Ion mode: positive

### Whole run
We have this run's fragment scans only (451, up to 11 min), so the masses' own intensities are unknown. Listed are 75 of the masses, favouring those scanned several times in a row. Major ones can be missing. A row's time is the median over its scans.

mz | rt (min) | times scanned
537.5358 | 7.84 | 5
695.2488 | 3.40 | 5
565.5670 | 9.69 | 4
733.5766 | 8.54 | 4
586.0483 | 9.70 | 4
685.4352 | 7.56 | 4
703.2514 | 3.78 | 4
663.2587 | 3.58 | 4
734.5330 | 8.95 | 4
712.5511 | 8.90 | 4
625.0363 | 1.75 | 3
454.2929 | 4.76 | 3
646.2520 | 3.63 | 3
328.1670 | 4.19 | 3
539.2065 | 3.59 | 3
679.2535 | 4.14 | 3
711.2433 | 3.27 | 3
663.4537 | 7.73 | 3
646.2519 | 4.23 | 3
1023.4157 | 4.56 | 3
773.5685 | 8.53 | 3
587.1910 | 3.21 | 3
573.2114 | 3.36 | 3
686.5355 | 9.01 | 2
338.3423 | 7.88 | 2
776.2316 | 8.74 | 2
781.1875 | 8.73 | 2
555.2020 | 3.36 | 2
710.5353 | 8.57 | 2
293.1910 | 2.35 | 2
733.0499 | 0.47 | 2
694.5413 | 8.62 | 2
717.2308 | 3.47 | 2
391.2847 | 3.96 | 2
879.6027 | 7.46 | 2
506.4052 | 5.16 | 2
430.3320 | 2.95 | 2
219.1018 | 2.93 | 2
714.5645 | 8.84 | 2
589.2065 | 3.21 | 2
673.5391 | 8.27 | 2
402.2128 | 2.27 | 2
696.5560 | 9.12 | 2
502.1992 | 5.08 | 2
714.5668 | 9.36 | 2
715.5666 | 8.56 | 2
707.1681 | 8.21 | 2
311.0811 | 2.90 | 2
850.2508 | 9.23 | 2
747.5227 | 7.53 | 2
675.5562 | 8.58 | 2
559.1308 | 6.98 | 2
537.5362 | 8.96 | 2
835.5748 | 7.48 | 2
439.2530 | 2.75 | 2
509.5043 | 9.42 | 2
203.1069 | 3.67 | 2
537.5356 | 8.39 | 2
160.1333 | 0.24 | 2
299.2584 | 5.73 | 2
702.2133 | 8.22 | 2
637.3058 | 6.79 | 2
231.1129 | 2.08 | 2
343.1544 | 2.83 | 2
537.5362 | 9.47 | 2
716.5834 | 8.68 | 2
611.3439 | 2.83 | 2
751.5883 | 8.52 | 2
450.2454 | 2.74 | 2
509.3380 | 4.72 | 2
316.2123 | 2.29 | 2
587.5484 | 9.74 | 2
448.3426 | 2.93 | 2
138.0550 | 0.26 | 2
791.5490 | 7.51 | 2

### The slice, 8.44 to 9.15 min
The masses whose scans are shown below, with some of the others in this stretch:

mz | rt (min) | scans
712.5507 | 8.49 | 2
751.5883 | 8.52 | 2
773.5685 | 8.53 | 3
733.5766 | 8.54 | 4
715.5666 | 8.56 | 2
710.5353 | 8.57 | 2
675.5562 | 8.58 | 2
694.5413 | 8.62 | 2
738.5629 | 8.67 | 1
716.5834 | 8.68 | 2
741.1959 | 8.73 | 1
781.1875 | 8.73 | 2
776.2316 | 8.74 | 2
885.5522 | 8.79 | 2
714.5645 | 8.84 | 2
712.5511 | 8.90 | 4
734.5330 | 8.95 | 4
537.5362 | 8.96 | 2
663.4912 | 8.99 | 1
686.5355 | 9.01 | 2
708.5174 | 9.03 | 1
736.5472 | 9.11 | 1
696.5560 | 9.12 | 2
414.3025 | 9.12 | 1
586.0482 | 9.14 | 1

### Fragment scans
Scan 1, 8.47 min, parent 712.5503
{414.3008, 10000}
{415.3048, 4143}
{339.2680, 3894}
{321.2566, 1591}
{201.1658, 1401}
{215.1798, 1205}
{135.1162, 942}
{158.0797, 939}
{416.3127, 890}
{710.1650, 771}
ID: Tentatively CCCCCC=CCC=CCCCCCCCC(=O)OC1CCC2(C)C(CCC3C2CC(O)C2(C)C(C(C)CCC(=O)NCC(=O)O)CCC32)C1 or a related isomer (C44H73NO6, [M+H]+). Estimated probability 0.55. Likely class: Steroids and steroid derivatives.
Assigned peaks: 135.1162: C10H15+; 215.1798: C16H23+; 339.2680: C24H35O+; 414.3008: C26H40NO3+

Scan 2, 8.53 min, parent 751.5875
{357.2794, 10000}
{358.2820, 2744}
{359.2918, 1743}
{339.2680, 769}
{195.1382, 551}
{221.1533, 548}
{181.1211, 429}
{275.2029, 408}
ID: Likely formula C48H78O6 ([M+H]+, ion C48H79O6+). Estimated probability 0.81. Likely class: Steroids and steroid derivatives.
Assigned peaks: 195.1382: C12H19O2+; 221.1533: C14H21O2+; 339.2680: C24H35O+; 357.2794: C24H37O2+
Candidates for C48H78O6 [M+H]+, with the chance of each: 12% CC(CCC(=O)O)C1CCC2C3CCC4CC(OC(=O)CCC(C)C5CCC6C7CC(O)C8CC(O)CCC8(C)C7CCC56C)CCC4(C)C3CCC12C; 9% CC(CCC(=O)OC1CCC2(C)C(CCC3C2CC(O)C2(C)C(C(C)CCC(=O)O)CCC32)C1)C1CCC2C3CCC4CC(O)CCC4(C)C3CCC12C; 8% CC(CCC(=O)O)C1CCC2C3CCC4CC(OC(=O)CCC(C)C5CCC6C7CCC8CC(O)CCC8(C)C7CC(O)C56C)CCC4(C)C3CCC12C; 6% CC(CCC(=O)OC1CCC2(C)C(C1)CC(O)C1C2CCC2(C)C(C(C)CCC(=O)O)CCC12)C1CCC2C3CCC4CC(O)CCC4(C)C3CCC12C (in silico); 5% CC(CCC(=O)O)C1CCC2C3CCC4CC(OC(=O)CCC(C)C5CCC6C7C(O)CC8CC(O)CCC8(C)C7CCC56C)CCC4(C)C3CCC12C; 60% something else

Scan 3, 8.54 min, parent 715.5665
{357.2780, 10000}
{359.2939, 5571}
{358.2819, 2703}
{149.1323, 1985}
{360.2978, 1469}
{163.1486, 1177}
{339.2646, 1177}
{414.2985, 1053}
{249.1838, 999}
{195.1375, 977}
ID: Elutes with scan 2, and the two masses fit one molecule, C48H78O6, as [M+H]+ there and [M+H-2H2O]+ here. Without that clue: By mass alone: 163.1486 C12H19+, 149.1323 C11H17+. No confident formula. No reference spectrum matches.

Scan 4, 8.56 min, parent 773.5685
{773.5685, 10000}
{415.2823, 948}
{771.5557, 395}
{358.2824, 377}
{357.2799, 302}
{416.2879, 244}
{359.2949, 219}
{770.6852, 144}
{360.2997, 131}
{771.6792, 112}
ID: Appears at about the same time as scan 2, and the two masses fit one molecule, C48H78O6, as [M+H]+ there and [M+Na]+ here. That would make the ion C48H78NaO6+.
Assigned peaks: 357.2799: C24H37O2+; 359.2949: C24H39O2+; 415.2823: C24H40NaO4+; 773.5685: precursor

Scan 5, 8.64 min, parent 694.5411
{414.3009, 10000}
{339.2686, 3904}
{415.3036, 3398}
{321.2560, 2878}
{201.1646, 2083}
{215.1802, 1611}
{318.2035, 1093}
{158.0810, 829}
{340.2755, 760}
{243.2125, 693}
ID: Tentatively CCCCCC=CCC=CCCCCCCCC(=O)OC1CCC2(C)C(CCC3C2CC(O)C2(C)C(C(C)CCC(=O)NCC(=O)O)CCC32)C1 or a related isomer (C44H73NO6, [M+H-H2O]+). Estimated probability 0.57.
Assigned peaks: 158.0810: C7H12NO3+; 201.1646: C15H21+; 215.1802: C16H23+; 339.2686: C24H35O+; 414.3009: C26H40NO3+

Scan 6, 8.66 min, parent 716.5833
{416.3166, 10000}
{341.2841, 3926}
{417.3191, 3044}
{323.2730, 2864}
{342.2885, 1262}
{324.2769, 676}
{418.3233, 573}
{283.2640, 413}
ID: Likely formula C44H77NO6 ([M+H]+, ion C44H78NO6+). Estimated probability 0.88.
Assigned peaks: 283.2640: C18H35O2+; 323.2730: C24H35+; 341.2841: C24H37O+; 416.3166: C26H42NO3+
Candidates for C44H77NO6 [M+H]+, with the chance of each: 17% CCCCCCC(O)CCCCCCCCCCC(=O)OC1CCC2(C)C(CCC3C2CCC2(C)C(C(C)CCC(=O)NCC(=O)O)CCC32)C1 (in silico); 83% something else

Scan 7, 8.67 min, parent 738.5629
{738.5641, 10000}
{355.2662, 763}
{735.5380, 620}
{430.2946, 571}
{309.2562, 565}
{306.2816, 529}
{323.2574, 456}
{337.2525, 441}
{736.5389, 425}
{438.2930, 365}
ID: Comes out with scan 6, and the two masses fit one molecule, C44H77NO6, as [M+H]+ there and [M+Na]+ here. The ion is then C44H77NNaO6+.

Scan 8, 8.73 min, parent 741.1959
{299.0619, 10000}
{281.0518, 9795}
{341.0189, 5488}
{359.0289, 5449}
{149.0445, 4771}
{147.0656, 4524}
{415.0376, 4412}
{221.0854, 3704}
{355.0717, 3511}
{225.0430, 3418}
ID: By mass alone: 147.0656 C6H11O4+. No confident formula. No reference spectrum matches.

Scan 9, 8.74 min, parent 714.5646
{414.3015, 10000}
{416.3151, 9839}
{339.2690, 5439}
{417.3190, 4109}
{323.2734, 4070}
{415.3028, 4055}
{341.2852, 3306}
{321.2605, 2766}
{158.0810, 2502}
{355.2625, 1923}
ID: Ion formula probably C44H76NO6+. Estimated probability 0.69.
Assigned peaks: 158.0810: C7H12NO3+; 323.2734: C24H35+; 339.2690: C24H35O+; 341.2852: C24H37O+; 355.2625: C24H35O2+; 414.3015: C26H40NO3+; 416.3151: C26H42NO3+
Candidates for C44H75NO6 [M+H]+, with the chance of each: 8% CCCCCCCCC=CCCCCCCCC(=O)OC1CCC2(C)C(CCC3C2CC(O)C2(C)C(C(C)CCC(=O)NCC(=O)O)CCC32)C1 (in silico); 6% CCCCCCC(O)CC=CCCCCCCCC(=O)OC1CCC2(C)C(CCC3C2CCC2(C)C(C(C)CCC(=O)NCC(=O)O)CCC32)C1 (in silico); 86% something else

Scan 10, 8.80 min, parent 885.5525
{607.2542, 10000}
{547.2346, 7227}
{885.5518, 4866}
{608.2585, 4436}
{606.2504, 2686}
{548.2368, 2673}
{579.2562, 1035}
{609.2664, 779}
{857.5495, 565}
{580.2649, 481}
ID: Likely formula C55H72N4O6 ([M+H]+, ion C55H73N4O6+). Estimated probability 0.90.
Assigned peaks: 547.2346: C33H31N4O4+; 606.2504: C35H34N4O6+•; 607.2542: C35H35N4O6+; 885.5518: precursor

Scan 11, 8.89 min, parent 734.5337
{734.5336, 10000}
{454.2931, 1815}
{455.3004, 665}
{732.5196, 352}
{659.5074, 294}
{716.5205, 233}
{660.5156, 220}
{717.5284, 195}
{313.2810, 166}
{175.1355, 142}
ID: Likely formula C44H73NO6 ([M+Na]+, ion C44H73NNaO6+). Estimated probability 0.87.
Assigned peaks: 454.2931: C26H41NNaO4+; 455.3004: C26H42NNaO4+•; 734.5336: precursor
Candidates for C44H73NO6 [M+Na]+, with the chance of each: 48% CCCCCC=CCC=CCCCCCCCC(=O)OC1CCC2(C)C(CCC3C2CC(O)C2(C)C(C(C)CCC(=O)NCC(=O)O)CCC32)C1; 7% CCCCCC=CCC=CCCCCCCCC(=O)OC1CCC2(C)C(C1)CC(O)C1C2CCC2(C)C(C(C)CCC(=O)NCC(=O)O)CCC12 (in silico); 45% something else

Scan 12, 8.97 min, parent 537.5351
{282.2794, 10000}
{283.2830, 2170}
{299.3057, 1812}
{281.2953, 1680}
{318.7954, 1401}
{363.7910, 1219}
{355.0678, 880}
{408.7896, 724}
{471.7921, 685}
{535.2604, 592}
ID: Tentatively N-[2-(hexadecanoylamino)ethyl]hexadecanamide, CCCCCCCCCCCCCCCC(=O)NCCNC(=O)CCCCCCCCCCCCCCC or a related isomer (C34H68N2O2, [M+H]+). Estimated probability 0.63. Likely class: Fatty Acyls.
Assigned peaks: 281.2953: C18H37N2+; 282.2794: C18H36NO+; 299.3057: C18H39N2O+

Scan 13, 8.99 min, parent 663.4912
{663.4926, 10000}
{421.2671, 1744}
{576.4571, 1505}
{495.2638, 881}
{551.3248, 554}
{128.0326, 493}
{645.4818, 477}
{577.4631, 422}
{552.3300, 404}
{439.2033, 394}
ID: Tentatively Topostin D (D640), CCCCCCCCCCCCCC(CC(=O)NCC(=O)NC(CO)C(=O)O)OC(=O)CCCCCCCCCCCC(C)C or a related isomer (C36H68N2O7, [M+Na]+).

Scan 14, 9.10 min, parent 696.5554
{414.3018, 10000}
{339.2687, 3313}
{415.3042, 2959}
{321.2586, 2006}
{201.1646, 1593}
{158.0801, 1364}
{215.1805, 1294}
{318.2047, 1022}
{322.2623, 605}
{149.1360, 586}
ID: Ion formula probably C44H74NO5+. Estimated probability 0.81.
Assigned peaks: 201.1646: C15H21+; 215.1805: C16H23+; 321.2586: C24H33+; 339.2687: C24H35O+; 414.3018: C26H40NO3+

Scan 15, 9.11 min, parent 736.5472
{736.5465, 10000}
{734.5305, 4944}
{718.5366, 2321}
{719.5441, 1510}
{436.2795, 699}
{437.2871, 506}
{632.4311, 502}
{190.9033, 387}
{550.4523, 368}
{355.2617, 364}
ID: Ion formula probably C44H75NNaO6+.

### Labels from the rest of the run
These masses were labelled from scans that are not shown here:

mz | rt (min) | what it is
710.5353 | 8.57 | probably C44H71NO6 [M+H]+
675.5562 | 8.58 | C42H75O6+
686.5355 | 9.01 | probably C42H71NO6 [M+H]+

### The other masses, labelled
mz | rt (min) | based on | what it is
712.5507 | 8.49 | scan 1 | tentatively CCCCCC=CCC=CCCCCCCCC(=O)OC1CCC2(C)C(CCC3C2CC(O)C2(C)C(C(C)CCC(=O)NCC(=O)O)CCC32)C1 or an isomer, C44H73NO6 [M+H]+
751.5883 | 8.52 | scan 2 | probably C48H78O6 [M+H]+
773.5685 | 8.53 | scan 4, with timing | probably [M+Na]+ of the molecule that gives 751.5883 (C48H78O6)
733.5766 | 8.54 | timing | probably [M+H-H2O]+ of the molecule that gives 751.5883 (C48H78O6)
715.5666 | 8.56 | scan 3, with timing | probably [M+H-2H2O]+ of the molecule that gives 751.5883 (C48H78O6)
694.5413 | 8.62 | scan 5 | tentatively CCCCCC=CCC=CCCCCCCCC(=O)OC1CCC2(C)C(CCC3C2CC(O)C2(C)C(C(C)CCC(=O)NCC(=O)O)CCC32)C1 or an isomer, C44H73NO6 [M+H-H2O]+
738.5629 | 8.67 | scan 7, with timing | probably [M+Na]+ of the molecule that gives 716.5834 (C44H77NO6)
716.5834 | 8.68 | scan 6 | probably C44H77NO6 [M+H]+
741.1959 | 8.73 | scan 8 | unknown
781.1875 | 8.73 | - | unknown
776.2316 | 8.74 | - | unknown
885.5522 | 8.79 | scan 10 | probably C55H72N4O6 [M+H]+
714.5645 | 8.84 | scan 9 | tentatively C44H76NO6+
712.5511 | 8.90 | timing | probably [M+H]+ of the molecule that gives 734.5330 (C44H73NO6)
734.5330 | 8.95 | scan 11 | probably C44H73NO6 [M+Na]+
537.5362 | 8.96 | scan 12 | tentatively N-[2-(hexadecanoylamino)ethyl]hexadecanamide or an isomer, C34H68N2O2 [M+H]+, usually a lab contaminant
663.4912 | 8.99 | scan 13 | tentatively Topostin D (D640) or an isomer, C36H68N2O7 [M+Na]+
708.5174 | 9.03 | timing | probably [M+Na]+ of the molecule that gives 686.5355 (C42H71NO6)
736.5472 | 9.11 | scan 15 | tentatively C44H75NNaO6+
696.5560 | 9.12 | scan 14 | tentatively C44H74NO5+
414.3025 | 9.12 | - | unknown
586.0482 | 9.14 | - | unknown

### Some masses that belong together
- At 8.52 min, 4 masses probably come from one molecule, C48H78O6: 751.5883 [M+H]+, 773.5685 [M+Na]+, 733.5766 [M+H-H2O]+ and 715.5666 [M+H-2H2O]+.
- At 8.68 min, 2 masses probably come from one molecule, C44H77NO6: 716.5834 [M+H]+ and 738.5629 [M+Na]+.
- At 8.95 min, 2 masses probably come from one molecule, C44H73NO6: 734.5330 [M+Na]+ and 712.5511 [M+H]+.
- At 9.01 min, 2 masses probably come from one molecule, C42H71NO6: 686.5355 [M+H]+ and 708.5174 [M+Na]+.